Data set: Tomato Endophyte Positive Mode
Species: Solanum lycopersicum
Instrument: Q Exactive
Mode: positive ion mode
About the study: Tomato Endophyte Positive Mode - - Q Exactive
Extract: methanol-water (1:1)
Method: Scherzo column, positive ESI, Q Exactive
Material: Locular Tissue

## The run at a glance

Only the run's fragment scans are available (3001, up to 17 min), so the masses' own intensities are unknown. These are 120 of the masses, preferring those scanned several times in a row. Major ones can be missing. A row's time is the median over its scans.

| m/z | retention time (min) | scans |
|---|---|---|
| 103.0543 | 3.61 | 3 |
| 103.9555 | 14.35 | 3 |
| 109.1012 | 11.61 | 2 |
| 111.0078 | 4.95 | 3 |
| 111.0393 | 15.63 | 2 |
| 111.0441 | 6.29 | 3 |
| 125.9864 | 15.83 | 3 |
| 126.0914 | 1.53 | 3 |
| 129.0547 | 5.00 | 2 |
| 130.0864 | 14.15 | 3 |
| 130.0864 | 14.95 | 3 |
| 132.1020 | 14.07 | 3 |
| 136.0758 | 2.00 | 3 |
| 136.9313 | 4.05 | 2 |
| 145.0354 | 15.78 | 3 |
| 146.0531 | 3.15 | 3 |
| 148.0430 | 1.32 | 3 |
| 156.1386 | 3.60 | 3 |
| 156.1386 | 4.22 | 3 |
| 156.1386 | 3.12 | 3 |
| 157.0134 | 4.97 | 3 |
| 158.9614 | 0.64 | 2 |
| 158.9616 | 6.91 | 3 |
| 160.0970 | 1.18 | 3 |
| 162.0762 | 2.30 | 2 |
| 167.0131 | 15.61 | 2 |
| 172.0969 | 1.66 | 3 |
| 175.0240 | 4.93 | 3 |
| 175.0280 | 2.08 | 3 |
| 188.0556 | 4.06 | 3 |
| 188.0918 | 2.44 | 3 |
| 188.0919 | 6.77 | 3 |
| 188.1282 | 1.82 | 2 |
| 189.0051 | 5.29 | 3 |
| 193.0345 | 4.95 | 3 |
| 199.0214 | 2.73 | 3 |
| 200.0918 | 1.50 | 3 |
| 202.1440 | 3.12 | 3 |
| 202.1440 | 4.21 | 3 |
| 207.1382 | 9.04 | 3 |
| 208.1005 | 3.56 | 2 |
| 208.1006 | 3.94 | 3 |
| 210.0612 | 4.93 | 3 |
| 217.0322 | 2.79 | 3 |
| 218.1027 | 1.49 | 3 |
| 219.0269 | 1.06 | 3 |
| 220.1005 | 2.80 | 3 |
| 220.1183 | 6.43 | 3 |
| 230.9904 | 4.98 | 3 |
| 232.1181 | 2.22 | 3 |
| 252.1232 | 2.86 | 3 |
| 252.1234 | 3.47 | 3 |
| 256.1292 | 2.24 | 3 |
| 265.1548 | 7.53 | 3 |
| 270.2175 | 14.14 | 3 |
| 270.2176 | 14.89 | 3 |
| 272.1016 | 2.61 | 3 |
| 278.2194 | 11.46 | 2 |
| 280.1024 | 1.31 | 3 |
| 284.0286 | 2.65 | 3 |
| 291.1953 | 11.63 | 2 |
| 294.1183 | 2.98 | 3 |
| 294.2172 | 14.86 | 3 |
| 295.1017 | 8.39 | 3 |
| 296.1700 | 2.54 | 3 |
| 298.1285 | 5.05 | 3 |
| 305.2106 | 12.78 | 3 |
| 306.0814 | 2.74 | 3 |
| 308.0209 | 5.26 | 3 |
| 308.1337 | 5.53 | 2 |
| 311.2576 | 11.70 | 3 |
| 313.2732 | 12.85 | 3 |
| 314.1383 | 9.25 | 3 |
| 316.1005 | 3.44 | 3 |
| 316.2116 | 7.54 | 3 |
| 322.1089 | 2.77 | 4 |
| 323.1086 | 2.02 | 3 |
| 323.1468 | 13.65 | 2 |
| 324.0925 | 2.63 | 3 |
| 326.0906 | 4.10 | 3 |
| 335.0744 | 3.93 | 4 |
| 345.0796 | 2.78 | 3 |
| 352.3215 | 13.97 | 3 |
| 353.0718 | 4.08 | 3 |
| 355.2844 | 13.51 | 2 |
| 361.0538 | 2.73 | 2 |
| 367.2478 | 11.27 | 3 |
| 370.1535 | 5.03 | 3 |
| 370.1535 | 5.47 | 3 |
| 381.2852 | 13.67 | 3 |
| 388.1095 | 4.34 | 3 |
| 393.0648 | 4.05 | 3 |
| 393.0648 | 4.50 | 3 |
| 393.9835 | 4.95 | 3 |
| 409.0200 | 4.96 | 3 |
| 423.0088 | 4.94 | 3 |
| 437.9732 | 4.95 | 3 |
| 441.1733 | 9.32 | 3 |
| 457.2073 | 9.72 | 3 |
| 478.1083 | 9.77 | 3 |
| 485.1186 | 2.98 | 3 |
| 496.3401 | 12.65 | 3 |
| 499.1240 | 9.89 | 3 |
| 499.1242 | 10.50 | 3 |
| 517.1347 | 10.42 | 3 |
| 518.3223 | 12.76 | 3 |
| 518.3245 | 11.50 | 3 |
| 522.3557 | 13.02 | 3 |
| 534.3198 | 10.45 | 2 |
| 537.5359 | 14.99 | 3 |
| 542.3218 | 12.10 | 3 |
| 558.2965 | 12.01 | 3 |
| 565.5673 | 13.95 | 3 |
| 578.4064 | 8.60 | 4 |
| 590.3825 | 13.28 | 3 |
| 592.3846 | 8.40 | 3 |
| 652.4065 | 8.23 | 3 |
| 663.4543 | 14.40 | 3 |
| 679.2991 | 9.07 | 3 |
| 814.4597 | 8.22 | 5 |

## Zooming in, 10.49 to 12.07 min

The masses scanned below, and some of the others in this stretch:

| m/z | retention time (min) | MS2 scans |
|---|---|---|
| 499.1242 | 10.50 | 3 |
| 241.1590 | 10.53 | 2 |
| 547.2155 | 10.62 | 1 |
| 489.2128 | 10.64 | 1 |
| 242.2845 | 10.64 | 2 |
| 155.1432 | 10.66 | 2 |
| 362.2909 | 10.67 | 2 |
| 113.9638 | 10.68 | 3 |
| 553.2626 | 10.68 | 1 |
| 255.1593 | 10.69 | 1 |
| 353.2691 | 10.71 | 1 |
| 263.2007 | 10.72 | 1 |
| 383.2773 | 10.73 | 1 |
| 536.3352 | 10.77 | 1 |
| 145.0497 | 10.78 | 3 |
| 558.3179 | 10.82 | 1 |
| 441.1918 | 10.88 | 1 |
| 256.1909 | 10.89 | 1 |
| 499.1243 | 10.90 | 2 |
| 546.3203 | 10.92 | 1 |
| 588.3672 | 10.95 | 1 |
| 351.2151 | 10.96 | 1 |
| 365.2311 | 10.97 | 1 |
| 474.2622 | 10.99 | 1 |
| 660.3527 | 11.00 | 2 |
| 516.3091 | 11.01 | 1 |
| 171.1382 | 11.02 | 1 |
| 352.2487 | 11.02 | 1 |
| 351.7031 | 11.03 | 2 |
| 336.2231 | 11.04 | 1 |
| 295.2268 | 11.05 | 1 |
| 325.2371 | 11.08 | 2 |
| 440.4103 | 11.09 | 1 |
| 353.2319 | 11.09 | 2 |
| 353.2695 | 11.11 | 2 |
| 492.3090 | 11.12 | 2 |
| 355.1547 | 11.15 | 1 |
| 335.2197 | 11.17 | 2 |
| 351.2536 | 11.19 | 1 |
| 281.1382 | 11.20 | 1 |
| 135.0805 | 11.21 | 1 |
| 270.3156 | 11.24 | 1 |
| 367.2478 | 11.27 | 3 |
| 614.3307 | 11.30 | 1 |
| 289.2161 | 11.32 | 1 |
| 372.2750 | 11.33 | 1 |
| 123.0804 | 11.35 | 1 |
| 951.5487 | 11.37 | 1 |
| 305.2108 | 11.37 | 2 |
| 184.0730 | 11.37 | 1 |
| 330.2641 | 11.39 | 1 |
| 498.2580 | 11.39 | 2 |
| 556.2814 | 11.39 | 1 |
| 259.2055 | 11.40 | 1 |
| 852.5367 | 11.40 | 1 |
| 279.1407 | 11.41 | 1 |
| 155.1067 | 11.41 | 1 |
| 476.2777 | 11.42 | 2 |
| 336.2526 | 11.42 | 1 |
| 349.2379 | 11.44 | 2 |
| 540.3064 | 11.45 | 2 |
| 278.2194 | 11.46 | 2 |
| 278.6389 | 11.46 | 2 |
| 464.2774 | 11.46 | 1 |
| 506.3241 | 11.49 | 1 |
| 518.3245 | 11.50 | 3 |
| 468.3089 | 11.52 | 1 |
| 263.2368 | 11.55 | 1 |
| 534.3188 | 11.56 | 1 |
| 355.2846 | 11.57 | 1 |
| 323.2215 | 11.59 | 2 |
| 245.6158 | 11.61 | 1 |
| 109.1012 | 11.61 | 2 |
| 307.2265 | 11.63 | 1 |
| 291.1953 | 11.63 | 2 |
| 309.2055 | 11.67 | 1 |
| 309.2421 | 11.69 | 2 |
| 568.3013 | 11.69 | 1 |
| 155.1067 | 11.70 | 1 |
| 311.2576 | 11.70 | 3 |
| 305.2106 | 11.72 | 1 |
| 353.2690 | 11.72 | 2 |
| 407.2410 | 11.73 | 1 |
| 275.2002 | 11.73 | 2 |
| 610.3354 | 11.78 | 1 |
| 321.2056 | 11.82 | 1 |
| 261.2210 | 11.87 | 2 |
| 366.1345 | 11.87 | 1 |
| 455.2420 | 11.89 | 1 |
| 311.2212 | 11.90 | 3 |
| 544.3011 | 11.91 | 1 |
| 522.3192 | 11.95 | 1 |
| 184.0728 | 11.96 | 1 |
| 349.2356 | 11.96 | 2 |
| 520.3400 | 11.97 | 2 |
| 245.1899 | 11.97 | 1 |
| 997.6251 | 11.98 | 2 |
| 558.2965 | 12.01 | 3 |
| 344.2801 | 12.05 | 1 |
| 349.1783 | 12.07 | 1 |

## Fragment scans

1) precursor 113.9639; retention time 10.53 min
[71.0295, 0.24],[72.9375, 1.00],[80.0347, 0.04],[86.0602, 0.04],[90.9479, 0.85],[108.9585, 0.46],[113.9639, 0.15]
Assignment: Reads as iron adduct ion (FeC2H4NO+). (p = 0.97)

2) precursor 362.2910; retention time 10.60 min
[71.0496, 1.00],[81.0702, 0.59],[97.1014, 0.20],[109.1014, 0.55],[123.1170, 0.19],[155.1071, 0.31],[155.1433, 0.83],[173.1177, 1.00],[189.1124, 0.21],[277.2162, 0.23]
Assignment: A weak lead: FA 19:1;O3, C19H36O5, [M+NH4]+. (p = 0.64).
Assigned peaks: 277.2162 C18H29O2+; 189.1124 C9H17O4+ (loss of C10H23NO); 173.1177 C9H17O3+ (loss of C10H23NO2); 155.1433 C10H19O+; 155.1071 C9H15O2+; 123.1170 C9H15+; 109.1014 C8H13+; 97.1014 C7H13+; 81.0702 C6H9+; 71.0496 C4H7O+

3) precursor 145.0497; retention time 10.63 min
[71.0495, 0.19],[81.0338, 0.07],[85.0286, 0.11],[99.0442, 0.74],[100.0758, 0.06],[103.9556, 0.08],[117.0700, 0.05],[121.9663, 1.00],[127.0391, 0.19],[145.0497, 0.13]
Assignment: The ion is C6H9O4+. (p = 1.00).
Assigned peaks: 145.0497 C6H9O4+ (precursor); 127.0391 C6H7O3+ (loss of H2O); 99.0442 C5H7O2+ (loss of CH2O2); 85.0286 C4H5O2+ (loss of C2H4O2); 81.0338 C5H5O+ (loss of CH2O2 + H2O); 71.0495 C4H7O+ (loss of C2H2O3)

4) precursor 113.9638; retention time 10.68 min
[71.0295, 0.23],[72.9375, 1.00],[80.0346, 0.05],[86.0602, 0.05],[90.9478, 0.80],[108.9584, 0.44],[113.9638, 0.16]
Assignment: Reads as iron adduct ion (FeC2H4NO+). (p = 0.97)

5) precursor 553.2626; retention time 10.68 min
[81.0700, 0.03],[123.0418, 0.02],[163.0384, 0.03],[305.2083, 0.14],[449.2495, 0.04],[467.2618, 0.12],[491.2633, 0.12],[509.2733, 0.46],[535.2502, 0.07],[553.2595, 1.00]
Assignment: Ion C26H42NaO11+, likely [M+Na]+ of C26H42O11; structure open. (p = 0.96).
Assigned peaks: 553.2595 C26H42NaO11+ (precursor); 535.2502 C26H40NaO10+ (loss of H2O); 509.2733 C25H42NaO9+ (loss of CO2); 491.2633 C25H40NaO8+ (loss of CH2O3); 467.2618 C23H40NaO8+ (loss of C3H2O3); 449.2495 C23H38NaO7+ (loss of C3H4O4); 305.2083 C17H30NaO3+; 163.0384 C9H7O3+; 123.0418 C5H8NaO2+; 81.0700 C6H9+

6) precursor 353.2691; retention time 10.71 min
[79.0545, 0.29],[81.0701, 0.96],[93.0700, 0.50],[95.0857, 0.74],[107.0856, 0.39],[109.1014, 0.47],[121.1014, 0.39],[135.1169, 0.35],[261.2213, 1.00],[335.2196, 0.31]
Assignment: A weak lead: MG 18:3, C21H36O4, [M+H]+. (p = 0.57).
Assigned peaks: 261.2213 C18H29O+ (loss of C3H8O3); 135.1169 C10H15+; 121.1014 C9H13+; 109.1014 C8H13+; 107.0856 C8H11+; 95.0857 C7H11+; 93.0700 C7H9+; 81.0701 C6H9+; 79.0545 C6H7+

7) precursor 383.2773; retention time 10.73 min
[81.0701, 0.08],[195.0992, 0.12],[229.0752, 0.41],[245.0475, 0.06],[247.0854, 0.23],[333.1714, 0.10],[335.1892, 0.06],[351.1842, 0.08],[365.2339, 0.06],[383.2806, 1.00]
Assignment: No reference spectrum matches. No confident formula. By mass alone: 81.0701 C6H9+.

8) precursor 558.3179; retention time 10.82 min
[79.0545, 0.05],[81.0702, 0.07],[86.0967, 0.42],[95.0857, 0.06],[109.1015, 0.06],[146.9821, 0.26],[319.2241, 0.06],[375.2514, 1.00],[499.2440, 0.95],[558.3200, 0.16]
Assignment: Ion C26H50NNaO8P+, likely [M+Na]+ of C26H50NO8P; structure open. (p = 0.94).
Assigned peaks: 558.3200 C26H50NNaO8P+ (precursor); 499.2440 C23H41NaO8P+ (loss of C3H9N); 375.2514 C21H36NaO4+ (loss of C5H14NO4P); 319.2241 C18H32NaO3+; 146.9821 C2H5NaO4P+; 109.1015 C8H13+; 95.0857 C7H11+; 86.0967 C5H12N+; 81.0702 C6H9+; 79.0545 C6H7+

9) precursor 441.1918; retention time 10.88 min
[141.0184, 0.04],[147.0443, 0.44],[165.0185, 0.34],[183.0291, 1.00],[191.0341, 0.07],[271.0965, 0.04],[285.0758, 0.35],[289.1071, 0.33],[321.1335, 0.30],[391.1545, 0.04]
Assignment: Ion C25H29O7+, likely [M+H]+ of C25H28O7; structure open. (p = 0.91).
Assigned peaks: 391.1545 C24H23O5+; 321.1335 C17H21O6+ (loss of C8H8O); 289.1071 C16H17O5+ (loss of C9H12O2); 285.0758 C16H13O5+ (loss of C9H16O2); 271.0965 C16H15O4+ (loss of C9H14O3); 191.0341 C10H7O4+; 183.0291 C8H7O5+; 165.0185 C8H5O4+; 147.0443 C9H7O2+; 141.0184 C6H5O4+

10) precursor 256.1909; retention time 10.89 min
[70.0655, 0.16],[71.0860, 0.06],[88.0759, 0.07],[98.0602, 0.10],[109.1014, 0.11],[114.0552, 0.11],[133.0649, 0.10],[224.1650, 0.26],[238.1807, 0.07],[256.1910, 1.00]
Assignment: The ion is C14H26NO3+. (p = 0.99).
Assigned peaks: 256.1910 C14H26NO3+ (precursor); 238.1807 C14H24NO2+ (loss of H2O); 224.1650 C13H22NO2+ (loss of CH4O); 133.0649 C9H9O+; 114.0552 C5H8NO2+ (loss of C9H18O); 109.1014 C8H13+ (loss of C6H13NO3); 98.0602 C5H8NO+ (loss of C9H18O2); 88.0759 C4H10NO+ (loss of C10H16O2); 71.0860 C5H11+ (loss of C9H15NO3); 70.0655 C4H8N+ (loss of C10H18O3)

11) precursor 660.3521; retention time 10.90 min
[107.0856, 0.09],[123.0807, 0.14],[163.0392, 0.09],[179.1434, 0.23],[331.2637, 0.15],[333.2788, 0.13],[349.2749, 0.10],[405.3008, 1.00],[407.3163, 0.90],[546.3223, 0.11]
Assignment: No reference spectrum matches. No confident formula. By mass alone: 123.0807 C8H11O+, 107.0856 C8H11+.

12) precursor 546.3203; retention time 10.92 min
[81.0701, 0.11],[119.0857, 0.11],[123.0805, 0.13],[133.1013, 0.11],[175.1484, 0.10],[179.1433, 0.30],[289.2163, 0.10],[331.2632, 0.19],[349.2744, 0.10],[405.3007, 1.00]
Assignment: The ion is C27H49NO8P+. (p = 0.96).
Assigned peaks: 405.3007 C25H41O4+ (loss of C2H8NO4P); 349.2744 C22H37O3+ (loss of C5H12NO5P); 331.2632 C22H35O2+; 289.2163 C19H29O2+; 179.1433 C12H19O+; 175.1484 C13H19+; 133.1013 C10H13+; 123.0805 C8H11O+; 119.0857 C9H11+; 81.0701 C6H9+

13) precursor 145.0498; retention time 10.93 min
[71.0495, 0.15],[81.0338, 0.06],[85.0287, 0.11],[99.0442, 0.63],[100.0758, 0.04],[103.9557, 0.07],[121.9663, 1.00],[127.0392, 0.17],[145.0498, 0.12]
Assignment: The ion is C6H9O4+. (p = 1.00).
Assigned peaks: 145.0498 C6H9O4+ (precursor); 127.0392 C6H7O3+ (loss of H2O); 99.0442 C5H7O2+ (loss of CH2O2); 85.0287 C4H5O2+ (loss of C2H4O2); 81.0338 C5H5O+ (loss of CH2O2 + H2O); 71.0495 C4H7O+ (loss of C2H2O3)

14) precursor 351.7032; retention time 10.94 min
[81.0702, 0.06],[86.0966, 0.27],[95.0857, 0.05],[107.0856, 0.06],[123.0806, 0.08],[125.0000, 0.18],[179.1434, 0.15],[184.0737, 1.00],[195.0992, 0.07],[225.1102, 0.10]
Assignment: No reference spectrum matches. No confident formula. By mass alone: 123.0806 C8H11O+, 107.0856 C8H11+, 95.0857 C7H11+, 86.0966 C5H12N+, 81.0702 C6H9+.

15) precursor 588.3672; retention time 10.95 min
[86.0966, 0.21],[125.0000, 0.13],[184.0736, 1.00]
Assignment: Lipid PC 22:3 (C30H54NO8P, [M+H]+); chains and positions are not fixed. (p = 0.93).
Assigned peaks: 184.0736 C5H15NO4P+; 125.0000 C2H6O4P+; 86.0966 C5H12N+

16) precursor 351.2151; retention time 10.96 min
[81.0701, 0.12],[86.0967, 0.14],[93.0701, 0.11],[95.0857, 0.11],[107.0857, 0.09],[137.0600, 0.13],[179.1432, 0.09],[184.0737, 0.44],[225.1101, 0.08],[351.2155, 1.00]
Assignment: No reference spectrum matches. No confident formula. By mass alone: 107.0857 C8H11+, 95.0857 C7H11+, 93.0701 C7H9+, 86.0967 C5H12N+, 81.0701 C6H9+.

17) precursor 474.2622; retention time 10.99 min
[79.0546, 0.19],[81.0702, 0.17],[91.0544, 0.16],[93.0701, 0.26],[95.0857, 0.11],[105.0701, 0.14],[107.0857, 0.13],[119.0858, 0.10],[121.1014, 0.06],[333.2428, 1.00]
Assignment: [M+H]+ of LPE 18:4, C23H40NO7P (rule-based lipid annotation). The chain is known only by its carbons and double bonds.
Assigned peaks: 333.2428 C21H33O3+ (loss of C2H8NO4P); 121.1014 C9H13+; 119.0858 C9H11+; 107.0857 C8H11+; 105.0701 C8H9+; 95.0857 C7H11+; 93.0701 C7H9+; 91.0544 C7H7+; 81.0702 C6H9+; 79.0546 C6H7+

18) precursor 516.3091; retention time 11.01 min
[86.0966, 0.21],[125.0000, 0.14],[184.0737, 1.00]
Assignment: Level 3: LPC 18:4 | C26H46NO7P | [M+H]+.
Assigned peaks: 184.0737 C5H15NO4P+; 125.0000 C2H6O4P+; 86.0966 C5H12N+

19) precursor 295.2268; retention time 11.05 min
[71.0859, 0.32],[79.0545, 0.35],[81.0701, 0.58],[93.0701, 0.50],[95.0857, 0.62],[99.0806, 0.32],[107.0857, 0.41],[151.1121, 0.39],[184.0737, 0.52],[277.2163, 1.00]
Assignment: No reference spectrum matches. No confident formula. Neutral losses: H2O to 277.2163. By mass alone: 151.1121 C10H15O+, 107.0857 C8H11+, 99.0806 C6H11O+, 95.0857 C7H11+, 93.0701 C7H9+, 81.0701 C6H9+, 79.0545 C6H7+, 71.0859 C5H11+.

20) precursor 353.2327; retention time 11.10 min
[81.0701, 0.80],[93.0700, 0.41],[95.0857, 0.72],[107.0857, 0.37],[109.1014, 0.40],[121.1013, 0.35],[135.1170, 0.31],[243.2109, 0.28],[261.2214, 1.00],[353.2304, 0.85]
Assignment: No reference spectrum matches. Formula candidates: C20H33O5+ 0.89. Under C20H33O5+: peaks explained: 261.2214 C18H29O+, 243.2109 C18H27+, 135.1170 C10H15+, 121.1013 C9H13+, 109.1014 C8H13+, 107.0857 C8H11+, 95.0857 C7H11+, 93.0700 C7H9+, 81.0701 C6H9+.

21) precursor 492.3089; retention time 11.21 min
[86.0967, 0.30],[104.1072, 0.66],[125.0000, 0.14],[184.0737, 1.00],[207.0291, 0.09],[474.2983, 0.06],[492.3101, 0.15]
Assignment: [M+H]+ of LPC 16:2, C24H46NO7P (rule-based lipid annotation).
Assigned peaks: 492.3101 C24H47NO7P+ (precursor); 474.2983 C24H45NO6P+ (loss of H2O); 184.0737 C5H15NO4P+; 125.0000 C2H6O4P+; 104.1072 C5H14NO+; 86.0967 C5H12N+

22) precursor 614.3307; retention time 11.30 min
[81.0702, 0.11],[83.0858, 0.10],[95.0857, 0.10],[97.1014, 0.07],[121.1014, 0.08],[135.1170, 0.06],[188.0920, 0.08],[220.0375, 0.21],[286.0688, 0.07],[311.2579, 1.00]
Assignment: The ion is C27H53NO12P+. (p = 0.97).
Assigned peaks: 311.2579 C19H35O3+; 286.0688 C8H17NO8P+; 220.0375 C7H11NO5P+; 188.0920 C8H14NO4+; 135.1170 C10H15+; 121.1014 C9H13+; 97.1014 C7H13+; 95.0857 C7H11+; 83.0858 C6H11+; 81.0702 C6H9+

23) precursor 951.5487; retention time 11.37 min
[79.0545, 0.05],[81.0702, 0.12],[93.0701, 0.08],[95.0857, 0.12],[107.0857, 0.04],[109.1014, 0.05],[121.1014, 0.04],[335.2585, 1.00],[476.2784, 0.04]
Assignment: Probably LPE 18:3, C23H42NO7P, as [2M+H]+. Another ion of the same compound would help confirm this. (p = 0.77).
Assigned peaks: 335.2585 C21H35O3+; 121.1014 C9H13+; 109.1014 C8H13+; 107.0857 C8H11+; 95.0857 C7H11+; 93.0701 C7H9+; 81.0702 C6H9+; 79.0545 C6H7+

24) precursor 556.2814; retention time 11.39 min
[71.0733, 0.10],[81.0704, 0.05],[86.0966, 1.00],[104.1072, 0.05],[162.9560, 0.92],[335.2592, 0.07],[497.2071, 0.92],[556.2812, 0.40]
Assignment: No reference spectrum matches. Formula candidates: C26H48KNO7P+ 0.39. Neutral losses: C3H9N to 497.2071. By mass alone: 86.0966 C5H12N+, 81.0704 C6H9+. Often a marker: 86.0966 (leucine or isoleucine immonium); isomers are possible.

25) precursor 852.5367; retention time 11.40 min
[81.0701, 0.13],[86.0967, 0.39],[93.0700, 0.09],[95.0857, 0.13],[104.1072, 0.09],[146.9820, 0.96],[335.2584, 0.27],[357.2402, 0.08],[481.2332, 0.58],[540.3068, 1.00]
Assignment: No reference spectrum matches. No confident formula. By mass alone: 104.1072 C5H14NO+, 95.0857 C7H11+, 93.0700 C7H9+, 86.0967 C5H12N+, 81.0701 C6H9+.

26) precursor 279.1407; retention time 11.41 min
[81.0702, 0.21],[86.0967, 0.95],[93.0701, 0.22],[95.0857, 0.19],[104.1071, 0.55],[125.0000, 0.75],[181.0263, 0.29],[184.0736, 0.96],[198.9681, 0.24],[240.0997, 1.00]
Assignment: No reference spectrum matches. No confident formula. By mass alone: 95.0857 C7H11+, 93.0701 C7H9+, 81.0702 C6H9+.

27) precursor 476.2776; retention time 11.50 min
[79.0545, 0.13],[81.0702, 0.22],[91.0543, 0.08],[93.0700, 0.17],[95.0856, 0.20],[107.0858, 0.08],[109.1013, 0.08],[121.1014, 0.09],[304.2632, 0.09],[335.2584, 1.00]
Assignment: Elutes with scan 23, and together they fit one molecule, C23H42NO7P, as [2M+H]+ there and [M+H]+ here. Fragments are those of a lysophosphatidylethanolamine. Mass fits LPE 18:3, C23H42NO7P, as [M+H]+.
Assigned peaks: 335.2584 C21H35O3+ (loss of C2H8NO4P); 304.2632 C20H34NO+ (loss of C3H9O6P); 121.1014 C9H13+; 109.1013 C8H13+; 107.0858 C8H11+; 95.0856 C7H11+; 93.0700 C7H9+; 91.0543 C7H7+; 81.0702 C6H9+; 79.0545 C6H7+

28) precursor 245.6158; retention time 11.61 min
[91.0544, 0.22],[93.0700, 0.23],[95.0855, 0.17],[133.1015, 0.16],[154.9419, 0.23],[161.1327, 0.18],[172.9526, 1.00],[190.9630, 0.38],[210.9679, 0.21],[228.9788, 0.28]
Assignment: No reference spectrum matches. No confident formula.

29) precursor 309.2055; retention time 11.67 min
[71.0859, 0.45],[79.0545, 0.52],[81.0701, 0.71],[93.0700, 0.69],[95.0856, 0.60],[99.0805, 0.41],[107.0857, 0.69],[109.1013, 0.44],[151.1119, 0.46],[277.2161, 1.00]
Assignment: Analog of FA 18:3;O; mass difference +13.9793, +O -H2. Formula C18H28O4, [M+H]+. Likely change: CH2 oxidized to a carbonyl. Treat the relationship as a lead only.
Assigned peaks: 151.1119 C10H15O+ (loss of C8H14O3); 109.1013 C8H13+; 107.0857 C8H11+; 99.0805 C6H11O+; 95.0856 C7H11+; 93.0700 C7H9+; 81.0701 C6H9+; 79.0545 C6H7+; 71.0859 C5H11+

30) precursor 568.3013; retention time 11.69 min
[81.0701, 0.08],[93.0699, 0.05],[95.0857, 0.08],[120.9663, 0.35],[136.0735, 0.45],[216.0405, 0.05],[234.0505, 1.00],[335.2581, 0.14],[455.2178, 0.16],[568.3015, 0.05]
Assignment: Probably PE 22:3, C27H48NO8P, as [M+Na]+. Another ion of the same compound would help confirm this. (p = 0.72).
Assigned peaks: 568.3015 C27H48NNaO8P+ (precursor); 455.2178 C21H37NaO7P+ (loss of C6H11NO); 335.2581 C21H35O3+; 234.0505 C6H14NNaO5P+; 216.0405 C6H12NNaO4P+; 136.0735 C6H11NNaO+; 95.0857 C7H11+; 93.0699 C7H9+; 81.0701 C6H9+

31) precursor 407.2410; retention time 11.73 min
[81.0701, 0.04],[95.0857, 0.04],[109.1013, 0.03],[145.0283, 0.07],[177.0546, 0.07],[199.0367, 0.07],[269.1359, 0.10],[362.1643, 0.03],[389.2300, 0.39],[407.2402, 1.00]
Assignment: Ion C21H36NaO6+, likely [M+Na]+ of C21H36O6; structure open. (p = 0.91).
Assigned peaks: 407.2402 C21H36NaO6+ (precursor); 389.2300 C21H34NaO5+ (loss of H2O); 269.1359 C12H22NaO5+ (loss of C9H14O); 177.0546 C10H9O3+; 145.0283 C9H5O2+; 109.1013 C8H13+; 95.0857 C7H11+; 81.0701 C6H9+

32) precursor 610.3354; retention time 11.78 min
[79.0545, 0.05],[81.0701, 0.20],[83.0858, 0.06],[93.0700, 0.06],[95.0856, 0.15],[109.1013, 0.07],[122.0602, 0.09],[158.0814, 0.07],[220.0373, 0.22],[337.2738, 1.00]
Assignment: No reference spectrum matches. Formula candidates: C33H49NNaO8+ 0.10. By mass alone: 158.0814 C7H12NO3+, 122.0602 C7H8NO+, 109.1013 C8H13+, 95.0856 C7H11+, 93.0700 C7H9+, 83.0858 C6H11+, 81.0701 C6H9+.

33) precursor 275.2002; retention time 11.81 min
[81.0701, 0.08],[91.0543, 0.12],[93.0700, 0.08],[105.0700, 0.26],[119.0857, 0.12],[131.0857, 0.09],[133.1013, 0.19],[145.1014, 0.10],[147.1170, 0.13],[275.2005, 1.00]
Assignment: The ion is C18H27O2+. (p = 1.00).
Assigned peaks: 275.2005 C18H27O2+ (precursor); 147.1170 C11H15+ (loss of C7H12O2); 145.1014 C11H13+ (loss of C7H14O2); 133.1013 C10H13+ (loss of C8H14O2); 131.0857 C10H11+ (loss of C8H16O2); 119.0857 C9H11+ (loss of C9H16O2); 105.0700 C8H9+ (loss of C10H18O2); 93.0700 C7H9+ (loss of C11H18O2); 91.0543 C7H7+ (loss of C11H20O2); 81.0701 C6H9+ (loss of C12H18O2)

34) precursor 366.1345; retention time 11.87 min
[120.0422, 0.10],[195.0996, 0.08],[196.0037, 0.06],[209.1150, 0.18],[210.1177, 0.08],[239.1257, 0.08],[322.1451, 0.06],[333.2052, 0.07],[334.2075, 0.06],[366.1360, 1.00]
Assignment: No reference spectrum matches. No confident formula. Neutral losses: CO2 to 322.1451.

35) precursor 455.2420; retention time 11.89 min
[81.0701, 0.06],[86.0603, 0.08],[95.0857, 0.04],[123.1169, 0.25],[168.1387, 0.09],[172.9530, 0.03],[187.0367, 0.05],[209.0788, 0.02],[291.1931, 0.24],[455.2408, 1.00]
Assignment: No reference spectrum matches. No confident formula. By mass alone: 168.1387 C10H18NO+, 123.1169 C9H15+, 95.0857 C7H11+, 86.0603 C4H8NO+, 81.0701 C6H9+.

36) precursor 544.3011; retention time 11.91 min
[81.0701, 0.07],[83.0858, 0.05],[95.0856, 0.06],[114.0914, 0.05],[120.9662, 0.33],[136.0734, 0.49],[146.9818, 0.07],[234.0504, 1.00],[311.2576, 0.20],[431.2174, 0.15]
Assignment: Probably PC 17:1, C25H48NO8P, as [M+Na]+. Another ion of the same compound would help confirm this. (p = 0.84).
Assigned peaks: 431.2174 C19H37NaO7P+ (loss of C6H11NO); 311.2576 C19H35O3+; 234.0504 C6H14NNaO5P+; 146.9818 C2H5NaO4P+; 136.0734 C6H11NNaO+; 114.0914 C6H12NO+; 95.0856 C7H11+; 83.0858 C6H11+; 81.0701 C6H9+

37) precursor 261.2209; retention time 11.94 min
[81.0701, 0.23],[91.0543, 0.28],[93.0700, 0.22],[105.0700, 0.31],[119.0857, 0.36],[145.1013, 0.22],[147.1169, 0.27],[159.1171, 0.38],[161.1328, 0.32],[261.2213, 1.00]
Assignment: The ion is C18H29O+. (p = 1.00).
Assigned peaks: 261.2213 C18H29O+ (precursor); 161.1328 C12H17+ (loss of C6H12O); 159.1171 C12H15+ (loss of C6H14O); 147.1169 C11H15+ (loss of C7H14O); 145.1013 C11H13+ (loss of C7H16O); 119.0857 C9H11+ (loss of C9H18O); 105.0700 C8H9+ (loss of C10H20O); 93.0700 C7H9+ (loss of C11H20O); 91.0543 C7H7+ (loss of C11H22O); 81.0701 C6H9+ (loss of C12H20O)

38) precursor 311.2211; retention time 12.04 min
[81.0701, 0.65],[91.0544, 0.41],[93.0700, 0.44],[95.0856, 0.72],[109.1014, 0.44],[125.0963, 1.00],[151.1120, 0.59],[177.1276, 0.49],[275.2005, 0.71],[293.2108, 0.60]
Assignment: The ion is C18H31O4+. (p = 0.92).
Assigned peaks: 293.2108 C18H29O3+ (loss of H2O); 275.2005 C18H27O2+ (loss of 2 H2O); 177.1276 C12H17O+ (loss of C6H14O3); 151.1120 C10H15O+ (loss of C8H16O3); 125.0963 C8H13O+ (loss of C10H18O3); 109.1014 C8H13+; 95.0856 C7H11+; 93.0700 C7H9+; 91.0544 C7H7+; 81.0701 C6H9+

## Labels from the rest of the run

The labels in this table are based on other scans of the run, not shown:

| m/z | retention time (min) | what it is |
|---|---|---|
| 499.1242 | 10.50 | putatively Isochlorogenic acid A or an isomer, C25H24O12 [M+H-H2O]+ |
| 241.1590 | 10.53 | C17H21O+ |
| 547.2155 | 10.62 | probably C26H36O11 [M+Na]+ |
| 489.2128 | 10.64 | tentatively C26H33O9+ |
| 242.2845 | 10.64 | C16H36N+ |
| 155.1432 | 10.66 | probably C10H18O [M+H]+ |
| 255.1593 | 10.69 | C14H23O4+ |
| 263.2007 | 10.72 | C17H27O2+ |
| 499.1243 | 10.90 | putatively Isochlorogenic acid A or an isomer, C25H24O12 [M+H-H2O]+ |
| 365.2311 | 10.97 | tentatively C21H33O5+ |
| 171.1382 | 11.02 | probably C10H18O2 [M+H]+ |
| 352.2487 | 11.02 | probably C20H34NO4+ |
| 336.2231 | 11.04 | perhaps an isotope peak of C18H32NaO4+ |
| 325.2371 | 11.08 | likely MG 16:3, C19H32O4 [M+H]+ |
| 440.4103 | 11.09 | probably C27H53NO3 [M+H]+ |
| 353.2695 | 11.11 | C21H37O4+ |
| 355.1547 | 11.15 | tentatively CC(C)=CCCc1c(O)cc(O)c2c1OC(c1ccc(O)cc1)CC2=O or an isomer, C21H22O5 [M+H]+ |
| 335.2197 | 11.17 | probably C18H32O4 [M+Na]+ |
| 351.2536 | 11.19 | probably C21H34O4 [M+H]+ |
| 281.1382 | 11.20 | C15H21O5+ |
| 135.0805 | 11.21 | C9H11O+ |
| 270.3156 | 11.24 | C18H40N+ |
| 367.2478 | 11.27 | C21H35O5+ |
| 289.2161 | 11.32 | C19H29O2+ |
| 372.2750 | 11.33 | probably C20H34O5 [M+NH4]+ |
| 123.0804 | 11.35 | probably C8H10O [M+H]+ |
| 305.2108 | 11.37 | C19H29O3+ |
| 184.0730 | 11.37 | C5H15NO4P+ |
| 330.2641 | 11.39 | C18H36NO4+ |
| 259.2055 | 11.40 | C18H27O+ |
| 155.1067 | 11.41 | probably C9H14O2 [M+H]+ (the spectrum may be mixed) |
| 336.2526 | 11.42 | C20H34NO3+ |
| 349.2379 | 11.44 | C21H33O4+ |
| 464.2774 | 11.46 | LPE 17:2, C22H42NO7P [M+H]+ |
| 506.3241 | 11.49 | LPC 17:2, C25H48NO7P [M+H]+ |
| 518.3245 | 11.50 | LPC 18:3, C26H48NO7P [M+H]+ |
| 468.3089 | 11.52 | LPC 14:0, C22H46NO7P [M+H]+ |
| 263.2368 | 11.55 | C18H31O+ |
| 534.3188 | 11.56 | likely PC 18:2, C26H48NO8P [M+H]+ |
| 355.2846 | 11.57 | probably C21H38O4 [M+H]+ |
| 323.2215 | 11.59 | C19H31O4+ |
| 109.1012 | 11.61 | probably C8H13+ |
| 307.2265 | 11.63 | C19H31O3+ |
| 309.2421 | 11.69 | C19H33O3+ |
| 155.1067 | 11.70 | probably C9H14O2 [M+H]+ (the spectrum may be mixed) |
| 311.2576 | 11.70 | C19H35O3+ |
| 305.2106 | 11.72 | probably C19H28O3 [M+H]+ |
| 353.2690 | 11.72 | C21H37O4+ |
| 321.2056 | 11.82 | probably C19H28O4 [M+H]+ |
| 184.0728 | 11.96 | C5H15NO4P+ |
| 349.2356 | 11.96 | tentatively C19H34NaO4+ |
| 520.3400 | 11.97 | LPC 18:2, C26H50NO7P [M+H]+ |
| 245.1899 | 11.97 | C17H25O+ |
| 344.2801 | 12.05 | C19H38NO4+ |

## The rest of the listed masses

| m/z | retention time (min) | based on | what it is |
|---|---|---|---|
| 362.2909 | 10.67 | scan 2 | tentatively FA 19:1;O3, C19H36O5 [M+NH4]+ |
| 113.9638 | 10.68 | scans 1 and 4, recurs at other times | probably an iron adduct ion (perhaps background, or a peak's tail) |
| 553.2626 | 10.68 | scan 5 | probably C26H42O11 [M+Na]+ |
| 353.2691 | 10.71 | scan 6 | tentatively MG 18:3, C21H36O4 [M+H]+ |
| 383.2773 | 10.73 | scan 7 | unassigned |
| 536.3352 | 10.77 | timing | probably [M+H]+ of the molecule that gives 558.3179 (C26H50NO8P) |
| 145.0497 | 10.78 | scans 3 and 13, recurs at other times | C6H9O4+ (perhaps background, or a peak's tail) |
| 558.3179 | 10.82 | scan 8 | probably C26H50NO8P [M+Na]+ |
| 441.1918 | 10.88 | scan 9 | probably C25H28O7 [M+H]+ |
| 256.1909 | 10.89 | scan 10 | C14H26NO3+ |
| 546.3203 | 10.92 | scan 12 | C27H49NO8P+ |
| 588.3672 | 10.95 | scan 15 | PC 22:3, C30H54NO8P [M+H]+ |
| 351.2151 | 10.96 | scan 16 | unassigned |
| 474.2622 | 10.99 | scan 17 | LPE 18:4, C23H40NO7P [M+H]+ |
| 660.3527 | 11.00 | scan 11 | unassigned |
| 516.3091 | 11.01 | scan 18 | LPC 18:4, C26H46NO7P [M+H]+ |
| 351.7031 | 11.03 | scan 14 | unassigned |
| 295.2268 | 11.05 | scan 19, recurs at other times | unassigned (perhaps background, or a peak's tail) |
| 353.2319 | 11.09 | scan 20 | unassigned |
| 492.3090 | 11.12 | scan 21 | LPC 16:2, C24H46NO7P [M+H]+ |
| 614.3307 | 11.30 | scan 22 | C27H53NO12P+ |
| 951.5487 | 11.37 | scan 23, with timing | probably [2M+H]+ of the molecule that gives 476.2777 (LPE 18:3) |
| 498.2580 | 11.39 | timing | probably [M+Na]+ of the molecule that gives 476.2777 (LPE 18:3) |
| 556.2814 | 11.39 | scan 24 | unassigned |
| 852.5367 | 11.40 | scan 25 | unassigned |
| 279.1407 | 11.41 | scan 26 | unassigned |
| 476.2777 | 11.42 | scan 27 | LPE 18:3, C23H42NO7P [M+H]+ |
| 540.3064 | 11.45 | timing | probably [M+Na]+ of the molecule that gives 518.3245 (LPC 18:3) |
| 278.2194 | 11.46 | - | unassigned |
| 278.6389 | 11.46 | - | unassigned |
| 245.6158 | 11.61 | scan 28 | unassigned |
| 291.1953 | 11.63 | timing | probably [M+H-H2O]+ of the molecule that gives 309.2055 (C18H28O4) |
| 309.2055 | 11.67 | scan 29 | probably C18H28O4 [M+H]+ |
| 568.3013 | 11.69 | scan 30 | likely PE 22:3, C27H48NO8P [M+Na]+ |
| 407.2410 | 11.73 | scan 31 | probably C21H36O6 [M+Na]+ |
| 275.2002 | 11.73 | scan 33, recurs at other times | C18H27O2+ (perhaps background, or a peak's tail) |
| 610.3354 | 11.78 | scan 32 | unassigned |
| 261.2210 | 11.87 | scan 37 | C18H29O+ |
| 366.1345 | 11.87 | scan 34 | unassigned |
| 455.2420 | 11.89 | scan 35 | unassigned |
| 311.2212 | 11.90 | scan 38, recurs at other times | C18H31O4+ (perhaps background, or a peak's tail) |
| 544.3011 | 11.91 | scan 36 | likely PC 17:1, C25H48NO8P [M+Na]+ |
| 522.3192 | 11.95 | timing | probably [M+H]+ of the molecule that gives 544.3011 (likely PC 17:1) |
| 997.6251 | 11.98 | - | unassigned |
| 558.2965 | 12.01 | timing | probably [M+K]+ of the molecule that gives 520.3400 (LPC 18:2) |
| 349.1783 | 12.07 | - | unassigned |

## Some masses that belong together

- At 10.82 min, 2 masses probably come from one molecule, C26H50NO8P: 558.3179 [M+Na]+ and 536.3352 [M+H]+.
- At 11.42 min, 3 masses probably come from one molecule, LPE 18:3 (C23H42NO7P): 476.2777 [M+H]+, 498.2580 [M+Na]+ and 951.5487 [2M+H]+.
- At 11.50 min, 2 masses probably come from one molecule, LPC 18:3 (C26H48NO7P): 518.3245 [M+H]+ and 540.3064 [M+Na]+.
- At 11.67 min, 2 masses probably come from one molecule, C18H28O4: 309.2055 [M+H]+ and 291.1953 [M+H-H2O]+.
- At 11.91 min, 2 masses probably come from one molecule, likely PC 17:1 (C25H48NO8P): 544.3011 [M+Na]+ and 522.3192 [M+H]+.
- At 11.97 min, 2 masses probably come from one molecule, LPC 18:2 (C26H50NO7P): 520.3400 [M+H]+ and 558.2965 [M+K]+.